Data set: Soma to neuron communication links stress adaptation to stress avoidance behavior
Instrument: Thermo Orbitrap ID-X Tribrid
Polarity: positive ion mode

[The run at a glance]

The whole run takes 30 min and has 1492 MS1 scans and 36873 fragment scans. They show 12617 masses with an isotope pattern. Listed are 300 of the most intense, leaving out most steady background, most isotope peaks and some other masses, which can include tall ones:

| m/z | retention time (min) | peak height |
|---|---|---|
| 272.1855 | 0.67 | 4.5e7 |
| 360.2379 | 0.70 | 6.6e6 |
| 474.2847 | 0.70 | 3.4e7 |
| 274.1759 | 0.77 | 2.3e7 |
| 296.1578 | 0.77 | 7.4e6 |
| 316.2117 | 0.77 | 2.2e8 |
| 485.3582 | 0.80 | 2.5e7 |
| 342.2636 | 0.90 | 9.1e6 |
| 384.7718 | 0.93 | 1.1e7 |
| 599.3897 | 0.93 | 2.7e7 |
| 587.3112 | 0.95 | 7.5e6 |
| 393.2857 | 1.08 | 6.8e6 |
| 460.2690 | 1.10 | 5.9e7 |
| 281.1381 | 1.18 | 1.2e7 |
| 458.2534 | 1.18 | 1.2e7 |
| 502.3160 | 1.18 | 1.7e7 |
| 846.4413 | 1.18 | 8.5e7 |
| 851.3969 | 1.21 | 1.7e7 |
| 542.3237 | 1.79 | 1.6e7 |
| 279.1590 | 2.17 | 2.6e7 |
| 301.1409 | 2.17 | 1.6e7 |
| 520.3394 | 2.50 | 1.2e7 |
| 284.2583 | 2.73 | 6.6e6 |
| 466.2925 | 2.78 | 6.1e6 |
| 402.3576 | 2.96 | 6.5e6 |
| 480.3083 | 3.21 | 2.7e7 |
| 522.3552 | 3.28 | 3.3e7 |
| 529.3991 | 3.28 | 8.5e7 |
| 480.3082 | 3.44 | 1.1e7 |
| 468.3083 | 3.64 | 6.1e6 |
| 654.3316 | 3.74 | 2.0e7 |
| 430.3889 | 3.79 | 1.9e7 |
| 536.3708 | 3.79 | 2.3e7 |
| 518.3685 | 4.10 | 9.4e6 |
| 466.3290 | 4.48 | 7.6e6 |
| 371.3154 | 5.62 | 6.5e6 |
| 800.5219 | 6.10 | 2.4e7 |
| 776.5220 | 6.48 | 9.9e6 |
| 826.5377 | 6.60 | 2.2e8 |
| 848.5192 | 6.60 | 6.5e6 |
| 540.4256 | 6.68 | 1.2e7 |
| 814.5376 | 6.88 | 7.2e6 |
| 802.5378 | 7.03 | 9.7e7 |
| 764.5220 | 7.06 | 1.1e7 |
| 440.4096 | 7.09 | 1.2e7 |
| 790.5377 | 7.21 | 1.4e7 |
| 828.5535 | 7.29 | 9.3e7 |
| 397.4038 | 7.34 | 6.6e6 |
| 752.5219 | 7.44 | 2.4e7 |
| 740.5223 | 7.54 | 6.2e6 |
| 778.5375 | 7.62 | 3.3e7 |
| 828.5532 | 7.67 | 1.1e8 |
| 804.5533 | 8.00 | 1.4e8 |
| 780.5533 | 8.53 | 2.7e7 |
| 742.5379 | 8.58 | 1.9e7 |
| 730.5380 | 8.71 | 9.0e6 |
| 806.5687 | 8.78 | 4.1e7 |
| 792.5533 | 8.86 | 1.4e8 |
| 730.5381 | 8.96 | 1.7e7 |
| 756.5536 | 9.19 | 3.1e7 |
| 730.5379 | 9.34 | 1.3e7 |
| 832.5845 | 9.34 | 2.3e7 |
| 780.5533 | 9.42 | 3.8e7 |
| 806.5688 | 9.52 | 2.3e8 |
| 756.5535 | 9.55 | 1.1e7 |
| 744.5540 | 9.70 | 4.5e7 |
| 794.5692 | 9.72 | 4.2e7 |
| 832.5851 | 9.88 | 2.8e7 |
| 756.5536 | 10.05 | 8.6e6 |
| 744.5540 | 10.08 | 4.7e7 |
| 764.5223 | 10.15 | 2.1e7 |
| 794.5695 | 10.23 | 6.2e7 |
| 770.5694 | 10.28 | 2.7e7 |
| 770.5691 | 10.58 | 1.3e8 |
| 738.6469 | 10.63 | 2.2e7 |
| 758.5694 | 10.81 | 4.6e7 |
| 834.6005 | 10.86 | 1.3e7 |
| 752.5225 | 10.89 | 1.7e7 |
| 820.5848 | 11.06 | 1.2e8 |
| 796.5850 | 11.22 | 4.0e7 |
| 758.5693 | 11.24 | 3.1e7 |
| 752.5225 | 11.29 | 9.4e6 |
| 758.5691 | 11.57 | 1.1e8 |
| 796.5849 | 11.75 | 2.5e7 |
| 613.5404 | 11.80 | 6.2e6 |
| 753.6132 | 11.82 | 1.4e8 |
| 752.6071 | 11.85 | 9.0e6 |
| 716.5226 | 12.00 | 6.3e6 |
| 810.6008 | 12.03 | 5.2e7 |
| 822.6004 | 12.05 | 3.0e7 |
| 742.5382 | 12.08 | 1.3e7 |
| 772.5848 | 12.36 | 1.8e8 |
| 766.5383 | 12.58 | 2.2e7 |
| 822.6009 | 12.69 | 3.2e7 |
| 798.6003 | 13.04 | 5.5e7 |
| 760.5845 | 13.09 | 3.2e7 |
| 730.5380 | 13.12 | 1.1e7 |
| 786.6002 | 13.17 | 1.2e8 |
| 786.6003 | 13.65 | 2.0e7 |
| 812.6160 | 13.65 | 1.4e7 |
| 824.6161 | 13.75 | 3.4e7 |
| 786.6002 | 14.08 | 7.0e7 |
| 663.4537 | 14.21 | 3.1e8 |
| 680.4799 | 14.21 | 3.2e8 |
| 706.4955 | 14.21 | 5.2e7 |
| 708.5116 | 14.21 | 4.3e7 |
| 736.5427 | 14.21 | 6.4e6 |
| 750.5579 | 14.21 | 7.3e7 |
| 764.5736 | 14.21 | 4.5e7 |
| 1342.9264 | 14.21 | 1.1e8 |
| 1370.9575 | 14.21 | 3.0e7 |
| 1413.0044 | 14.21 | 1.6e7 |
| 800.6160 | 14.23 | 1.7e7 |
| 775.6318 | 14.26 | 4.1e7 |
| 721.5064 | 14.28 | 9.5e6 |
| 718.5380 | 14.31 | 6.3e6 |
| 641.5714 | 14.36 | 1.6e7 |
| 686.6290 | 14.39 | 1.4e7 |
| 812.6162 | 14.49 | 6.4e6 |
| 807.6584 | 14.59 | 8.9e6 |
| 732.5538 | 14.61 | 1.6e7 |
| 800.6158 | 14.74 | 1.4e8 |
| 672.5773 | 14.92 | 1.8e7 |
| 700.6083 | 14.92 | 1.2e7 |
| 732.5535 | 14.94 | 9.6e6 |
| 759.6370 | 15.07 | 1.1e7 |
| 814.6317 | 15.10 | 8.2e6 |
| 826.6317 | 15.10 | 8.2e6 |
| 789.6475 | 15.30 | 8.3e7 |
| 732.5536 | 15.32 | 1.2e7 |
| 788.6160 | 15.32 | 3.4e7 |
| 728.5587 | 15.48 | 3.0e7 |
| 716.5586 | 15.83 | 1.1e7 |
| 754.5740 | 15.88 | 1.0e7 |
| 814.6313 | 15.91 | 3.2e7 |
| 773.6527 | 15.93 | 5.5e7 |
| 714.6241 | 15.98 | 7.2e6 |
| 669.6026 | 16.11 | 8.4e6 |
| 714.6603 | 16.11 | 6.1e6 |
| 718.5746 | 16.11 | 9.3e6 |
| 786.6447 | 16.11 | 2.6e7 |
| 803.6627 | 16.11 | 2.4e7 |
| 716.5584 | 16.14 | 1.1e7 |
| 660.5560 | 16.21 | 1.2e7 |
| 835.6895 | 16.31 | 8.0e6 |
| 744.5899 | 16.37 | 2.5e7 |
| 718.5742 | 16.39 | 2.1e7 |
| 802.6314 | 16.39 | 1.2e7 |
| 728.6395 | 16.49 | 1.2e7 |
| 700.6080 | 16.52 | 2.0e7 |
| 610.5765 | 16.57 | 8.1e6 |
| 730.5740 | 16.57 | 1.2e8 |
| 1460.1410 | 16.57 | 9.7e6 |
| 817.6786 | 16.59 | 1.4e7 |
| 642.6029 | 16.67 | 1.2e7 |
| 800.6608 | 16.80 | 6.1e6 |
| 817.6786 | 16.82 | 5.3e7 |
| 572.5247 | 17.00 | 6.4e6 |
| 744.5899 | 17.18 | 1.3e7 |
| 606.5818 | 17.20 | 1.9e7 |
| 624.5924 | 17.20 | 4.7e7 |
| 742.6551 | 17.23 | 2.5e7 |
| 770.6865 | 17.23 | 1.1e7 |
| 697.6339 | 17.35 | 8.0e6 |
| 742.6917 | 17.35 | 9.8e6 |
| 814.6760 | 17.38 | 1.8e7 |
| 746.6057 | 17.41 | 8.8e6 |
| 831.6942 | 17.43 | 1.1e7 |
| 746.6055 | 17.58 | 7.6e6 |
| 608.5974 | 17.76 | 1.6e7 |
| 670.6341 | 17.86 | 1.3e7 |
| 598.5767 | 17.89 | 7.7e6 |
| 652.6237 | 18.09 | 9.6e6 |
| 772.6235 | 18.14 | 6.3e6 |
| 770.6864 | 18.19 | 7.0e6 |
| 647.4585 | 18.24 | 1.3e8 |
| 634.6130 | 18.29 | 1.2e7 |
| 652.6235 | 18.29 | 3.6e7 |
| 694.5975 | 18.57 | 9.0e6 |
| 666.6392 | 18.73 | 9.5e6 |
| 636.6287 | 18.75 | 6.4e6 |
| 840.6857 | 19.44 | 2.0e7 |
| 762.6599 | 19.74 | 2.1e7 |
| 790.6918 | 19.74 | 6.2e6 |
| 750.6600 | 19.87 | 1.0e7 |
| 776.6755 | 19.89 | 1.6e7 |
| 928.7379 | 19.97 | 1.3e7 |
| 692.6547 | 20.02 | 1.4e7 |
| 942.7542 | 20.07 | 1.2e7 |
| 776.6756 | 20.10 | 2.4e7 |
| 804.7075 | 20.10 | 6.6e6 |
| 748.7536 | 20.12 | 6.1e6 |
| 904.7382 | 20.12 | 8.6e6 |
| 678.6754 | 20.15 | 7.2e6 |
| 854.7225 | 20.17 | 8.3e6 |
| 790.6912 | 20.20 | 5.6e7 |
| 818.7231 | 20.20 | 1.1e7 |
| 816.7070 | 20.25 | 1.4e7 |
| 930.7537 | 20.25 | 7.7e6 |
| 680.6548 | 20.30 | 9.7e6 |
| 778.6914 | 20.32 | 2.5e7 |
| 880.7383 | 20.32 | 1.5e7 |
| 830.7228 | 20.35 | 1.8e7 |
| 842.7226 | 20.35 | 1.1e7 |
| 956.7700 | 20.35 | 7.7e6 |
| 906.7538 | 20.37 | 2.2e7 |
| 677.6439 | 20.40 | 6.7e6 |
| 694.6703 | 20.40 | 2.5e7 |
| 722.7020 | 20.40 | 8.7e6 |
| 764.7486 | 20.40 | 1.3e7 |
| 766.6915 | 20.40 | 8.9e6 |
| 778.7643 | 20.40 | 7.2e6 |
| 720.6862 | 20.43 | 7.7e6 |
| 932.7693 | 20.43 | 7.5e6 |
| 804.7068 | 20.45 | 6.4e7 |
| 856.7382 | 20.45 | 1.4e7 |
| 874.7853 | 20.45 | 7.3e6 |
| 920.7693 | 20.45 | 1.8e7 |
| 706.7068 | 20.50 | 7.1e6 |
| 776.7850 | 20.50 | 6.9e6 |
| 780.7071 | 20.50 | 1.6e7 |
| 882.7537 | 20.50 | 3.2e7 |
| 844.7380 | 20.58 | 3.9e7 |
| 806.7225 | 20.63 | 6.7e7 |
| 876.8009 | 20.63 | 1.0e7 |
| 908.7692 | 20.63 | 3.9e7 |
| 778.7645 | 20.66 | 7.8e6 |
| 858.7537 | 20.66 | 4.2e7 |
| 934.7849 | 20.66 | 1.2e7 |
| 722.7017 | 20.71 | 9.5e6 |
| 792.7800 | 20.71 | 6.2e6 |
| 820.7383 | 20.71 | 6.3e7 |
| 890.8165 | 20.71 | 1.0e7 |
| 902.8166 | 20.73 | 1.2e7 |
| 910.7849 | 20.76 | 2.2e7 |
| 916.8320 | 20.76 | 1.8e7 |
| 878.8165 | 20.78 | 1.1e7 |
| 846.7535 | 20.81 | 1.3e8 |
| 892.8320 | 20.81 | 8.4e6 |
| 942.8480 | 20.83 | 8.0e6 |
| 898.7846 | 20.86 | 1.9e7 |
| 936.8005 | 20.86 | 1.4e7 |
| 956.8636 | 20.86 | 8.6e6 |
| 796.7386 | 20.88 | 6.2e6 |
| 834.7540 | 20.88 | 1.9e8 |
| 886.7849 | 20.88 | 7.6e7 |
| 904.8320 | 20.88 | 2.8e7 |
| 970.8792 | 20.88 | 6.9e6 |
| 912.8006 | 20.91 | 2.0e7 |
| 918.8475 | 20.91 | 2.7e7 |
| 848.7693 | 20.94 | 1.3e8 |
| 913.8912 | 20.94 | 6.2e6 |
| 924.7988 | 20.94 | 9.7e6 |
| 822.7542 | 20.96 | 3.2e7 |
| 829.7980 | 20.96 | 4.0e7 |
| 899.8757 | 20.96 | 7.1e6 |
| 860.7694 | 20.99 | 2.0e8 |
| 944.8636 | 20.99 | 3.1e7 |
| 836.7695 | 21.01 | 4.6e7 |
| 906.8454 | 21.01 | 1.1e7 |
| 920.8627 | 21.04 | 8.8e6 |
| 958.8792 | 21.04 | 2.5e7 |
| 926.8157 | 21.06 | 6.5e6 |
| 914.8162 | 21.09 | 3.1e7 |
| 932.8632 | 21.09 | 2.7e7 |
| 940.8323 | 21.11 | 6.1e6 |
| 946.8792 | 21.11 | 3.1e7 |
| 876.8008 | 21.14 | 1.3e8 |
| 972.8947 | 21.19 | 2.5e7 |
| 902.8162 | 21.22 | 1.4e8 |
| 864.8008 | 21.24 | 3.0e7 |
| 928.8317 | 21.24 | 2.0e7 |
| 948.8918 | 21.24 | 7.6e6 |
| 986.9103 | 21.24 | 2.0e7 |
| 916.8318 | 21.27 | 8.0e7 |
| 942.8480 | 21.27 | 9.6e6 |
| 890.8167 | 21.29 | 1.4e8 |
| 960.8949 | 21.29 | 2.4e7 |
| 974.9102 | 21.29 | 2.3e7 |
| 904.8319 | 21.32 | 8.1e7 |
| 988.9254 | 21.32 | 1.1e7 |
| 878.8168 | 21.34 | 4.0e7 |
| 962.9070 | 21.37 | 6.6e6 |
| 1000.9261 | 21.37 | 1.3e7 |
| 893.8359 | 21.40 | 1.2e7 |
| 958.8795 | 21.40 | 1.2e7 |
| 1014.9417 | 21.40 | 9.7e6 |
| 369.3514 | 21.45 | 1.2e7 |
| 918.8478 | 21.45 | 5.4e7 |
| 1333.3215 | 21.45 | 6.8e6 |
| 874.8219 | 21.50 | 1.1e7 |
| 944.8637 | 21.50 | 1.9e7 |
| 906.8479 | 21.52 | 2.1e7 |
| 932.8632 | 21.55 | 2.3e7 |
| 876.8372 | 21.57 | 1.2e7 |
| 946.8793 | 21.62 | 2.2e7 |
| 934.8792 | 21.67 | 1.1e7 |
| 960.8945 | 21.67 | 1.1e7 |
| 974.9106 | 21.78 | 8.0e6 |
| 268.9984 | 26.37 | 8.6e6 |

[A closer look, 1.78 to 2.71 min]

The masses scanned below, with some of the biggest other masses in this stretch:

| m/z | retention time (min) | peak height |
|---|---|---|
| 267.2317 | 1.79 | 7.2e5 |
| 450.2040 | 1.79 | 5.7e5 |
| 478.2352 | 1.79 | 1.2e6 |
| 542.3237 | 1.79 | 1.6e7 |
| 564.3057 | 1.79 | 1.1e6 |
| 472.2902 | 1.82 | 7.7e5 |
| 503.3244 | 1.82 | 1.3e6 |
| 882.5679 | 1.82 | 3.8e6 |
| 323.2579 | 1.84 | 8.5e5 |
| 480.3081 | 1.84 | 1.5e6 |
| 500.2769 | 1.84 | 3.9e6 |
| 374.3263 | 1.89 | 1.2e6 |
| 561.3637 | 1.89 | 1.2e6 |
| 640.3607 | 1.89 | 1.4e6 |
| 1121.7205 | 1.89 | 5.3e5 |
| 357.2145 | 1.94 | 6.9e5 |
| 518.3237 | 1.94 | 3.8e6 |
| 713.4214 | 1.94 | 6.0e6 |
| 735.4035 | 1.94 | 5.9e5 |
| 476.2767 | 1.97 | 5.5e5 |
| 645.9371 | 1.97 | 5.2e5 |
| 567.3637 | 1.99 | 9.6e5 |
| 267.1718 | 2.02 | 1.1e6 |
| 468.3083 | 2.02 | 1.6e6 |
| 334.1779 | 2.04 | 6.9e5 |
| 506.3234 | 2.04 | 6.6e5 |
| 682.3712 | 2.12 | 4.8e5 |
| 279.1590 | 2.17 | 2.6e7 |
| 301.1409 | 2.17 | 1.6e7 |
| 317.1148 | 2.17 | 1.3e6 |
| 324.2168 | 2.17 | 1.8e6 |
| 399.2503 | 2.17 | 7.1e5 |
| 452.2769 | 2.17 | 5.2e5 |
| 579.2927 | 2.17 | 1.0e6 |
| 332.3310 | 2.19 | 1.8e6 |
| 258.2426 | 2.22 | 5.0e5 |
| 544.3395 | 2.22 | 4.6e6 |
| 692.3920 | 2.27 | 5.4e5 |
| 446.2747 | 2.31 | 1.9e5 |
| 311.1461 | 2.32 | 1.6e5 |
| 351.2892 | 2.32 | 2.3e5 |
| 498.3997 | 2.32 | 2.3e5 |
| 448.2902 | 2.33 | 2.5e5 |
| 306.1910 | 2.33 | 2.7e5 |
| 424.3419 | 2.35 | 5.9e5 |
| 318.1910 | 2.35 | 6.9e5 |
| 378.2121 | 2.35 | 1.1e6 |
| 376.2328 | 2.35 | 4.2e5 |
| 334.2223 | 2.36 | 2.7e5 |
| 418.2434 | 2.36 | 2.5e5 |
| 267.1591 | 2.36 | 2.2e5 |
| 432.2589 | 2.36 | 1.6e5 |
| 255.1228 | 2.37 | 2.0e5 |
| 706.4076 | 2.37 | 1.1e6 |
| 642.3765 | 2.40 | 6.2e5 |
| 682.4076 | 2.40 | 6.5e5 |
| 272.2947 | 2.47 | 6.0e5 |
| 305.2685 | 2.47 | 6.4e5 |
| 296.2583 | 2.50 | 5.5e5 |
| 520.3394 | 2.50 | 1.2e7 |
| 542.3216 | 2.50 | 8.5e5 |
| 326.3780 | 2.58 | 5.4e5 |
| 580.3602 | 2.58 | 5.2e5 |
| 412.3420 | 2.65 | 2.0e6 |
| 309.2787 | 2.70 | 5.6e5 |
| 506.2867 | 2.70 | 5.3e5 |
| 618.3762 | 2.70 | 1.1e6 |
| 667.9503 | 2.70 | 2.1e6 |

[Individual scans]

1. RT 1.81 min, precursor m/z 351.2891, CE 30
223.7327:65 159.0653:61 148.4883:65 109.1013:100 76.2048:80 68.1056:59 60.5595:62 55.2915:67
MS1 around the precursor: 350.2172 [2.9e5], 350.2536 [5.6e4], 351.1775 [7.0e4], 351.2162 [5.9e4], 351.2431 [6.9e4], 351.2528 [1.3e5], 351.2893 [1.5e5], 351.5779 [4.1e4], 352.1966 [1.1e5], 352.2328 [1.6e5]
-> Composition C22H39O3+; not identified further. A better scan would help confirm this. Much of the strong signal is not assigned to this ion. The spectrum may be mixed.

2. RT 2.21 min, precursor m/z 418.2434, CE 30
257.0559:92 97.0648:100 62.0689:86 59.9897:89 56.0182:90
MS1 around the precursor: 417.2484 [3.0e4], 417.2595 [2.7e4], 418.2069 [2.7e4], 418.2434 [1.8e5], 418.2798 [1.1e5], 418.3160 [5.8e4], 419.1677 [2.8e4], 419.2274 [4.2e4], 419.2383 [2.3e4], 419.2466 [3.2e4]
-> Tentative composition C20H36NO8+. A better scan would help confirm this. Much of the strong signal is not assigned to this ion. The spectrum may be mixed.

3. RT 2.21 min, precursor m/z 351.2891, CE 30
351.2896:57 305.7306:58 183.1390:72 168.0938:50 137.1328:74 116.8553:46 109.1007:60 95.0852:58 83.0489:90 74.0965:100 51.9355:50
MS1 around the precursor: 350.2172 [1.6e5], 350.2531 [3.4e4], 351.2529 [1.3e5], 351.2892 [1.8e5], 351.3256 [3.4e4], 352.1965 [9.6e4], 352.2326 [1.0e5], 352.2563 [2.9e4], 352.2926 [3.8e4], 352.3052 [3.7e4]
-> Tentative composition C22H39O3+. A better scan would help confirm this. The spectrum may be mixed.

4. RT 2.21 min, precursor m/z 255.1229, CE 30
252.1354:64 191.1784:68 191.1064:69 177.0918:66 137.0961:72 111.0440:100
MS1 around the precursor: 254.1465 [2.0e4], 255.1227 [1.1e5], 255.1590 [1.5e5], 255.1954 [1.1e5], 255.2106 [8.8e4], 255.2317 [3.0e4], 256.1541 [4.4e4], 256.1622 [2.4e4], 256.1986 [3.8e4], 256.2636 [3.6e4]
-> Tentative composition C13H19O5+. A better scan would help confirm this. The spectrum may be mixed.
Fragment ions: 111.0440 C6H7O2+; 137.0961 C9H13O+; 191.1064 C12H15O2+ (loss of CH2O2 + H2O)

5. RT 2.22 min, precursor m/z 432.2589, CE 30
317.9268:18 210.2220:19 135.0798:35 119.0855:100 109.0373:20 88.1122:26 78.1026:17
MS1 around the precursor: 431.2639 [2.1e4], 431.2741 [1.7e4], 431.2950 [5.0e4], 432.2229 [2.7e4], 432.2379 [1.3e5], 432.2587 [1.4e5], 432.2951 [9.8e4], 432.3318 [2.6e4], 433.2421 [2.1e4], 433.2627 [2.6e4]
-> Candidate ion formulas, none certain: C21H38NO8+, score 0.61. If C21H38NO8+: assigned ions: 210.2220 C14H28N+, 135.0798 C9H11O+, 119.0855 C9H11+. The spectrum may be mixed.

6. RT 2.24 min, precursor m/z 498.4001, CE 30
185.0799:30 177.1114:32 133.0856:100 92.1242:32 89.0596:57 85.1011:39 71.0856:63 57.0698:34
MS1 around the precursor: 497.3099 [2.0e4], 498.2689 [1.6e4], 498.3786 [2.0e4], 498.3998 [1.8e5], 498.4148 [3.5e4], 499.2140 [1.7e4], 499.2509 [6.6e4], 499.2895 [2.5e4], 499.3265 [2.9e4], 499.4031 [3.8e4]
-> Tentatively CCCCCCCCCCCOCCOCCOCCOCCOCCOCCOCCO or a related isomer (C25H52O8, [M+NH4]+). Likely class: Organooxygen compounds.
Fragment ions: 57.0698 C4H9+; 71.0856 C5H11+; 85.1011 C6H13+; 89.0596 C4H9O2+; 133.0856 C6H13O3+; 177.1114 C8H17O4+; 185.0799 C9H13O4+

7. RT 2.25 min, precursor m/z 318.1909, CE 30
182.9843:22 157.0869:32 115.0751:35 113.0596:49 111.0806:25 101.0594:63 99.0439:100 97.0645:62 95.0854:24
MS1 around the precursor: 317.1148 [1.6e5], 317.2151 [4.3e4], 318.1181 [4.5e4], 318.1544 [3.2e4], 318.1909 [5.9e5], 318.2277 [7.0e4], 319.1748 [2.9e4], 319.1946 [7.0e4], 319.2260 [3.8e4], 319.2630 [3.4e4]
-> Likely formula C15H24O6 ([M+NH4]+, ion C15H28NO6+).
Fragment ions: 95.0854 C7H11+; 97.0645 C6H9O+; 99.0439 C5H7O2+; 101.0594 C5H9O2+; 111.0806 C7H11O+; 113.0596 C6H9O2+; 115.0751 C6H11O2+

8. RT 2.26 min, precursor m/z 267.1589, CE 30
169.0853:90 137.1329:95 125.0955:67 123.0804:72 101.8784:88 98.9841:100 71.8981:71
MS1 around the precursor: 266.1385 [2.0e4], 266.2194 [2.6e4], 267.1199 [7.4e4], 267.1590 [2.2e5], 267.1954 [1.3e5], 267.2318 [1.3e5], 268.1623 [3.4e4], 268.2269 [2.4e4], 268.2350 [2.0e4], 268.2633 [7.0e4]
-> Tentative composition C15H23O4+. The spectrum may be mixed.
Fragment ions: 123.0804 C8H11O+; 125.0955 C8H13O+; 137.1329 C10H17+; 169.0853 C9H13O3+ (loss of C6H10O)

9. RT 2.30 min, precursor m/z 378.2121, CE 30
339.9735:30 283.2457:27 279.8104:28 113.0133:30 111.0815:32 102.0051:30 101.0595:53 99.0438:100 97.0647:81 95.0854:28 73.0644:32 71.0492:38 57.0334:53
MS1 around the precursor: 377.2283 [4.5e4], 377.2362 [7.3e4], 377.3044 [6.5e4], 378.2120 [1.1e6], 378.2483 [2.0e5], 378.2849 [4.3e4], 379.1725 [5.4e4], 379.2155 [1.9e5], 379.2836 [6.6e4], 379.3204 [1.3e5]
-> Likely formula C17H28O8 ([M+NH4]+, ion C17H32NO8+). A better scan would help confirm this.
Fragment ions: 57.0334 C3H5O+; 71.0492 C4H7O+; 73.0644 C4H9O+; 95.0854 C7H11+; 97.0647 C6H9O+; 99.0438 C5H7O2+; 101.0595 C5H9O2+
Ranked candidates for C17H28O8 [M+NH4]+: C(OCC(COCC1CO1)(COCC1CO1)COCC1CO1)C1CO1, p=0.34; CCC(=O)OCC(COC(=O)CC)(COC(=O)CC)COC(=O)CC, p=0.05; something else, p=0.61

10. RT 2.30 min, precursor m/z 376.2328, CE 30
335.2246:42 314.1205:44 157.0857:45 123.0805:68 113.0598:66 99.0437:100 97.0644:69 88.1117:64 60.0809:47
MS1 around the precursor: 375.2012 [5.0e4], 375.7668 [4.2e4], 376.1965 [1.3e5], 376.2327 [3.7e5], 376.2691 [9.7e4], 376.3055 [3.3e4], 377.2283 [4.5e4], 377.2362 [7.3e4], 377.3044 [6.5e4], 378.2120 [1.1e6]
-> Tentative composition C18H34NO7+.
Fragment ions: 60.0809 C3H10N+; 88.1117 C5H14N+; 97.0644 C6H9O+; 99.0437 C5H7O2+; 113.0598 C6H9O2+; 123.0805 C8H11O+; 157.0857 C8H13O3+

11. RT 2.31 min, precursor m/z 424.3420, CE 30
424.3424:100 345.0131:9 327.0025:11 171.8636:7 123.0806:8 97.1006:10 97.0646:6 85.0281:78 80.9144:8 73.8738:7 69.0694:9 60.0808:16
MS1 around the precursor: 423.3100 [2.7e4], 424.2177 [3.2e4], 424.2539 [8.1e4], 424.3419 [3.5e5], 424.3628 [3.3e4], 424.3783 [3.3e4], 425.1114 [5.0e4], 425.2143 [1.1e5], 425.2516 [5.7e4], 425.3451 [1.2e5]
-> Composition C25H46NO4+; not identified further. Likely class: Fatty Acyls.
Fragment ions: 60.0808 C3H10N+; 69.0694 C5H9+; 85.0281 C4H5O2+; 97.0646 C6H9O+; 97.1006 C7H13+; 123.0806 C8H11O+; 424.3424 C25H46NO4+ (precursor)

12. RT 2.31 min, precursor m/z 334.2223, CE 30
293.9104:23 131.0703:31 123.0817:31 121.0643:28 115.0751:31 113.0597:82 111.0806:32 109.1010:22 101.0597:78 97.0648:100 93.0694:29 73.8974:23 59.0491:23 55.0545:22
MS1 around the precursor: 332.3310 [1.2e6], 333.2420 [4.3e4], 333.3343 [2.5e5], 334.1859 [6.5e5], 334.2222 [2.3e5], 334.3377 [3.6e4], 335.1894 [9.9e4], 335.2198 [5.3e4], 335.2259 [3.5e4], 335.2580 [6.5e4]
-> Likely formula C16H28O6 ([M+NH4]+, ion C16H32NO6+). The spectrum may be mixed.
Fragment ions: 55.0545 C4H7+; 59.0491 C3H7O+; 93.0694 C7H9+; 97.0648 C6H9O+; 101.0597 C5H9O2+; 109.1010 C8H13+; 111.0806 C7H11O+; 113.0597 C6H9O2+; 115.0751 C6H11O2+; 121.0643 C8H9O+; 131.0703 C6H11O3+

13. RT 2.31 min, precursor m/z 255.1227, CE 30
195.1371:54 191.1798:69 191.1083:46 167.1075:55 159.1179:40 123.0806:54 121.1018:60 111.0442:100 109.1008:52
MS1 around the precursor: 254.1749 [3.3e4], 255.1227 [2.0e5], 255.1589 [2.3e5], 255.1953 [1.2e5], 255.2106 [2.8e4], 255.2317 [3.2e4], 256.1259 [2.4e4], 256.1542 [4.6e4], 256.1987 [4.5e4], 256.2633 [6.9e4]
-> Tentative composition C13H19O5+. A better scan would help confirm this. The spectrum may be mixed.
Fragment ions: 109.1008 C8H13+; 111.0442 C6H7O2+; 121.1018 C9H13+; 123.0806 C8H11O+

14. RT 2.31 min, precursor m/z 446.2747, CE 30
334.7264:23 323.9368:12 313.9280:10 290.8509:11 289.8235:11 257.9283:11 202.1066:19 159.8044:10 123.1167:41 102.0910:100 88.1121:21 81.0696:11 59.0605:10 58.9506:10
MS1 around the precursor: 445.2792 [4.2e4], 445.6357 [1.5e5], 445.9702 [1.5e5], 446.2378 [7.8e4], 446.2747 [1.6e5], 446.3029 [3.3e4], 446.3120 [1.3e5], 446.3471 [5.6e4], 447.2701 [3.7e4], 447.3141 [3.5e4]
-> Candidate ion formulas, none certain: C22H40NO8+, score 0.54. If C22H40NO8+: fragments: 202.1066 C9H16NO4+, 123.1167 C9H15+, 81.0696 C6H9+. The spectrum may be mixed.

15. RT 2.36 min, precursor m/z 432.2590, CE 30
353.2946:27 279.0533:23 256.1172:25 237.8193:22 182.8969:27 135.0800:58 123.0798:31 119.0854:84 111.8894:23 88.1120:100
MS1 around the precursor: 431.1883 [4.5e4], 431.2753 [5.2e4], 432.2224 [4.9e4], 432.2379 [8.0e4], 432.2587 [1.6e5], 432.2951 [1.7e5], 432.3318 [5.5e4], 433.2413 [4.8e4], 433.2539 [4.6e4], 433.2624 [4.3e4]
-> Fragments with one fitting formula: 135.0800 C9H11O+, 123.0798 C8H11O+, 119.0854 C9H11+, 88.1120 C5H14N+. The spectrum may be mixed.

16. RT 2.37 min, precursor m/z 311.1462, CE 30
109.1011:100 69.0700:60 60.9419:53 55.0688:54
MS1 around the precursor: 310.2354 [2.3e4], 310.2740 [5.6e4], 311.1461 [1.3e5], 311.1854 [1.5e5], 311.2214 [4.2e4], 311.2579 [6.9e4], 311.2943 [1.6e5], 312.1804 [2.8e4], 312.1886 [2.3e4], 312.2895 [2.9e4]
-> Tentative composition C14H24NaO6+. This ion alone may not settle the call. The spectrum may be mixed.
Fragment ions: 69.0700 C5H9+; 109.1011 C8H13+

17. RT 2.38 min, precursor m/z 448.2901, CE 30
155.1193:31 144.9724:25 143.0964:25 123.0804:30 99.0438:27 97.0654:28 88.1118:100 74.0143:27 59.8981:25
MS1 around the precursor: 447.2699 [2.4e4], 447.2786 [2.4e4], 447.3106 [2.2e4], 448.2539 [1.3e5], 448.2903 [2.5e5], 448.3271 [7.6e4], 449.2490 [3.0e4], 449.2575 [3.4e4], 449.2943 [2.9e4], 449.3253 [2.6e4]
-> Fragments with one fitting formula: 123.0804 C8H11O+, 99.0438 C5H7O2+, 88.1118 C5H14N+.

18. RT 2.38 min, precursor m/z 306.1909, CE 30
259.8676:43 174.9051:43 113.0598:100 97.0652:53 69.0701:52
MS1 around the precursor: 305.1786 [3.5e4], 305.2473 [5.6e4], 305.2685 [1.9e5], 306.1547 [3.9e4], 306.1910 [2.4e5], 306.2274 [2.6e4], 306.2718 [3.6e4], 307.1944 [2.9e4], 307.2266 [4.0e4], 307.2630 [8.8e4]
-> Tentative composition C14H28NO6+.
Fragment ions: 69.0701 C5H9+; 97.0652 C6H9O+; 113.0598 C6H9O2+

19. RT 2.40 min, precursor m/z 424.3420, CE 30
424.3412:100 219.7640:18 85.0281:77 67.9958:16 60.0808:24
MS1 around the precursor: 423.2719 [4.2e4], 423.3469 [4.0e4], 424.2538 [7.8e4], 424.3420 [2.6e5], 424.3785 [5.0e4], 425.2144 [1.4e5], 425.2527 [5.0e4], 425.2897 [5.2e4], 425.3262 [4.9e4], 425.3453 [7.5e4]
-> Composition C25H46NO4+; not identified further. Likely class: Fatty Acyls.
Fragment ions: 60.0808 C3H10N+; 85.0281 C4H5O2+; 424.3412 C25H46NO4+ (precursor)

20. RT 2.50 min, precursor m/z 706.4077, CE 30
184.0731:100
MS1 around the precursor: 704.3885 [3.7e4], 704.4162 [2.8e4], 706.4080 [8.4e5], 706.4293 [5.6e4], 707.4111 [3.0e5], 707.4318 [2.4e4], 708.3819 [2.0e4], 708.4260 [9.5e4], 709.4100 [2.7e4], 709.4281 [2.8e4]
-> Tentative composition C38H61NO9P+. This ion alone may not settle the call.
Fragment ions: 184.0731 C5H15NO4P+

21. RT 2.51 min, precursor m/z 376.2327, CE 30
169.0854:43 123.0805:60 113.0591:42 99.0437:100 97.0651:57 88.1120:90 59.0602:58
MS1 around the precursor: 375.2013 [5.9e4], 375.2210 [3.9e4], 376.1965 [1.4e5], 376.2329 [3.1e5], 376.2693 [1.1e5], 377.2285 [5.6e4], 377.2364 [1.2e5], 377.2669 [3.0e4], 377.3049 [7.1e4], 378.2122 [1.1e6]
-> Tentative composition C18H34NO7+. The spectrum may be mixed.
Fragment ions: 88.1120 C5H14N+; 97.0651 C6H9O+; 99.0437 C5H7O2+; 113.0591 C6H9O2+; 123.0805 C8H11O+; 169.0854 C9H13O3+

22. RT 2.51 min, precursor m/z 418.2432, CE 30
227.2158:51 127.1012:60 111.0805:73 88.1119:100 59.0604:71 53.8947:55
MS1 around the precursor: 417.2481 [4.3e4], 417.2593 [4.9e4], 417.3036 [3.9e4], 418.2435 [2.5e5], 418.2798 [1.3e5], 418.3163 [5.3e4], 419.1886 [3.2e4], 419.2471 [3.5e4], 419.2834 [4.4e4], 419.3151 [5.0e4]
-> Tentative composition C20H36NO8+. A better scan would help confirm this. Much of the strong signal is not assigned to this ion.

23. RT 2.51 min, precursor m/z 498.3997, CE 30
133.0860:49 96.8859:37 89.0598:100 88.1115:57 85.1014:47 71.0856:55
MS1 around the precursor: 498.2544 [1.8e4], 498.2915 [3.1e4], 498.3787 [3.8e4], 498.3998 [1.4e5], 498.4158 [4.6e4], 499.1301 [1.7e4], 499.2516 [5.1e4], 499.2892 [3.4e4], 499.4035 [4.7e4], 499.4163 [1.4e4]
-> Tentative composition C25H56NO8+. Likely class: Organooxygen compounds. The spectrum may be mixed.
Fragment ions: 71.0856 C5H11+; 85.1014 C6H13+; 89.0598 C4H9O2+; 133.0860 C6H13O3+

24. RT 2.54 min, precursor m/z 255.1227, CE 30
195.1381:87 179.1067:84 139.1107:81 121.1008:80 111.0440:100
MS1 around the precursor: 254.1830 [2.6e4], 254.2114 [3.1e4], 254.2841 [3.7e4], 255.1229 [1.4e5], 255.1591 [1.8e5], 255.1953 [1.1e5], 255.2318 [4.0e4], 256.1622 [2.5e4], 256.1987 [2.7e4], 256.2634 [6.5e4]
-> Tentative composition C13H19O5+. The spectrum may be mixed.
Fragment ions: 111.0440 C6H7O2+; 121.1008 C9H13+; 139.1107 C9H15O+; 179.1067 C11H15O2+ (loss of C2H4O3)

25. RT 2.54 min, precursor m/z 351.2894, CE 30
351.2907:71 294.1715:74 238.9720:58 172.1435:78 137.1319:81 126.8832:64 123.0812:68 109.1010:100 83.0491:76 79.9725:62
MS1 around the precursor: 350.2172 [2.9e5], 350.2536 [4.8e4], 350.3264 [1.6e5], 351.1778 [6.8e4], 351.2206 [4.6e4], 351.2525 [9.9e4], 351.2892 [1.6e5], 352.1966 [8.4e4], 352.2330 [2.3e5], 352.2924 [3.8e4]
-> Tentative composition C22H39O3+. The spectrum may be mixed.

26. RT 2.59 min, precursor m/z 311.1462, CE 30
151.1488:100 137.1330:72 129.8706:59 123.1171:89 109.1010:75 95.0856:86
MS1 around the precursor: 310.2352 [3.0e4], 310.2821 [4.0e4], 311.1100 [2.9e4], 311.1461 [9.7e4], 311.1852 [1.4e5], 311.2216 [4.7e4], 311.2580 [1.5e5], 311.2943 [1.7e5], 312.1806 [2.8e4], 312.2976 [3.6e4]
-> Tentative composition C14H24NaO6+. This ion alone may not settle the call. The spectrum may be mixed.
Fragment ions: 95.0856 C7H11+; 109.1010 C8H13+; 123.1171 C9H15+; 137.1330 C10H17+; 151.1488 C11H19+

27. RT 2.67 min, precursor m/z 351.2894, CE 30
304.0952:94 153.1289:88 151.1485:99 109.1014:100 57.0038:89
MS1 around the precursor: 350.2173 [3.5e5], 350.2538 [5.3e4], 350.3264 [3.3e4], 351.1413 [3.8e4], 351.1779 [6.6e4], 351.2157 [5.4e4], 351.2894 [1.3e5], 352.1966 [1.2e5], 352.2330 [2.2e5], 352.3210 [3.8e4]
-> Tentative composition C22H39O3+. Much of the strong signal is not assigned to this ion. The spectrum may be mixed.

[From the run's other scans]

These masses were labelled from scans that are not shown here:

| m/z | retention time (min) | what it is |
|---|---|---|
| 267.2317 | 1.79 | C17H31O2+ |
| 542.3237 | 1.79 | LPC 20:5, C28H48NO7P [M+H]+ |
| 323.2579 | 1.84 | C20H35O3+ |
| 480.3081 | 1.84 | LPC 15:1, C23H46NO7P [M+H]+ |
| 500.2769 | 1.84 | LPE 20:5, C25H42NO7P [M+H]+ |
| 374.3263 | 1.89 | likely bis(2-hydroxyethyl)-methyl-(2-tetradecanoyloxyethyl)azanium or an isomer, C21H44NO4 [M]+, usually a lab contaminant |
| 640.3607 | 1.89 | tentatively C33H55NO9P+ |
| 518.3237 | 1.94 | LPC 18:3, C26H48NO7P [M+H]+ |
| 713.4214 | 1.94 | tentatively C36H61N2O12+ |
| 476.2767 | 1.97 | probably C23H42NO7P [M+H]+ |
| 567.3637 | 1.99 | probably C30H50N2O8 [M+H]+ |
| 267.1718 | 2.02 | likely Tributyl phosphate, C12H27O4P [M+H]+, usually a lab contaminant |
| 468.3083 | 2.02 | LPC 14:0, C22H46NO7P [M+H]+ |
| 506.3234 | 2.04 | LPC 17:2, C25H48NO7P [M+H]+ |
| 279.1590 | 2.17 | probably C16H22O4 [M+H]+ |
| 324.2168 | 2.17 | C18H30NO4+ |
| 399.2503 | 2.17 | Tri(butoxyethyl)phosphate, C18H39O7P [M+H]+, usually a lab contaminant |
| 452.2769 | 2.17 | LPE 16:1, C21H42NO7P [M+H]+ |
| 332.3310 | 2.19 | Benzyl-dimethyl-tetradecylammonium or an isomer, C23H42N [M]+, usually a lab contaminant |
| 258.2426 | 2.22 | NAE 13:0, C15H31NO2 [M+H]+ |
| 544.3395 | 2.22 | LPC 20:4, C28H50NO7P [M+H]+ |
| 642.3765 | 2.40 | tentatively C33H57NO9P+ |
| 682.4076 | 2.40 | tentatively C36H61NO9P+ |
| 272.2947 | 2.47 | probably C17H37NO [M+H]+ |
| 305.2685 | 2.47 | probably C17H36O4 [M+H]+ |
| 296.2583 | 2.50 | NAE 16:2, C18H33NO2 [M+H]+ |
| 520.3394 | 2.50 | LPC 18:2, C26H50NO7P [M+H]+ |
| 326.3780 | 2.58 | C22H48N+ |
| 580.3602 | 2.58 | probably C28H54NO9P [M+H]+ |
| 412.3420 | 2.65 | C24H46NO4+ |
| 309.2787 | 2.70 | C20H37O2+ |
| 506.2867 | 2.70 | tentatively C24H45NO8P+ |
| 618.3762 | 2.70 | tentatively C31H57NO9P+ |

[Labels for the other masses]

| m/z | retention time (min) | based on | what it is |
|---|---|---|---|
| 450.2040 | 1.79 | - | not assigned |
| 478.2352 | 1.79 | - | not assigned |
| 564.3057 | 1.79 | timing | probably [M+Na]+ of the molecule that gives 542.3237 (LPC 20:5) |
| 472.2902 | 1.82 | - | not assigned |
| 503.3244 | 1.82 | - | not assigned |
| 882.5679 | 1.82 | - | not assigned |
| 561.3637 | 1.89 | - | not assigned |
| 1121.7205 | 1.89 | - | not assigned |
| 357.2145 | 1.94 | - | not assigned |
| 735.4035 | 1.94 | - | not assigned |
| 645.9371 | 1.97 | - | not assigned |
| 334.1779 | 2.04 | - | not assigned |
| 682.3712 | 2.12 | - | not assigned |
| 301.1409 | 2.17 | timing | probably [M+Na]+ of the molecule that gives 279.1590 (C16H22O4) |
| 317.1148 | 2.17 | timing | probably [M+K]+ of the molecule that gives 279.1590 (C16H22O4) |
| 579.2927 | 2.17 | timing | probably [2M+Na]+ of the molecule that gives 279.1590 (C16H22O4) |
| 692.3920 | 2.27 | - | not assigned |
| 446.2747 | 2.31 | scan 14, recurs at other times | not assigned (perhaps background, or a peak's tail) |
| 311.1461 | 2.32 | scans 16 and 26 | tentatively C14H24NaO6+ (the spectrum may be mixed) |
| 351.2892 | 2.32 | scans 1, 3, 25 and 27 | probably C22H39O3+ (the spectrum may be mixed) |
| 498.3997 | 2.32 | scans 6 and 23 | tentatively CCCCCCCCCCCOCCOCCOCCOCCOCCOCCOCCO or an isomer, C25H52O8 [M+NH4]+, usually a lab contaminant |
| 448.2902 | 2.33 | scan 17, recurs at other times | not assigned (perhaps background, or a peak's tail) |
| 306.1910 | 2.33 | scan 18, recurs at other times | tentatively C14H28NO6+ (perhaps background, or a peak's tail) |
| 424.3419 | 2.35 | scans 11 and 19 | C25H46NO4+ |
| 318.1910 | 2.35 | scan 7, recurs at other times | probably C15H24O6 [M+NH4]+ (perhaps background, or a peak's tail) |
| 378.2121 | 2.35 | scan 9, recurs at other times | probably C17H28O8 [M+NH4]+ (perhaps background, or a peak's tail) |
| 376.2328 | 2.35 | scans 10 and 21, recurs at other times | tentatively C18H34NO7+ (perhaps background, or a peak's tail) |
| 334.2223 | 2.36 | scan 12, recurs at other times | probably C16H28O6 [M+NH4]+ (the spectrum may be mixed) (perhaps background, or a peak's tail) |
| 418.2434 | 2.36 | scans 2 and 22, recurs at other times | tentatively C20H36NO8+ (the spectrum may be mixed) (perhaps background, or a peak's tail) |
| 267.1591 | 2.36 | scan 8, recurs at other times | tentatively C15H23O4+ (the spectrum may be mixed) (perhaps background, or a peak's tail) |
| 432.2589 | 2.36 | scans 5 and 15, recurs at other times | not assigned (perhaps background, or a peak's tail) |
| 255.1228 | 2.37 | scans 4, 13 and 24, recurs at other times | tentatively C13H19O5+ (the spectrum may be mixed) (perhaps background, or a peak's tail) |
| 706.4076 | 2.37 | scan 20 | tentatively C38H61NO9P+ |
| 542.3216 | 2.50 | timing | probably [M+Na]+ of the molecule that gives 520.3394 (LPC 18:2) |
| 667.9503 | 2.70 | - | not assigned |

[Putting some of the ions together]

- At 1.79 min, 2 masses probably come from one molecule, LPC 20:5 (C28H48NO7P): 542.3237 [M+H]+ and 564.3057 [M+Na]+.
- At 2.17 min, 4 masses probably come from one molecule, C16H22O4: 279.1590 [M+H]+, 301.1409 [M+Na]+, 317.1148 [M+K]+ and 579.2927 [2M+Na]+.
- At 2.50 min, 2 masses probably come from one molecule, LPC 18:2 (C26H50NO7P): 520.3394 [M+H]+ and 542.3216 [M+Na]+.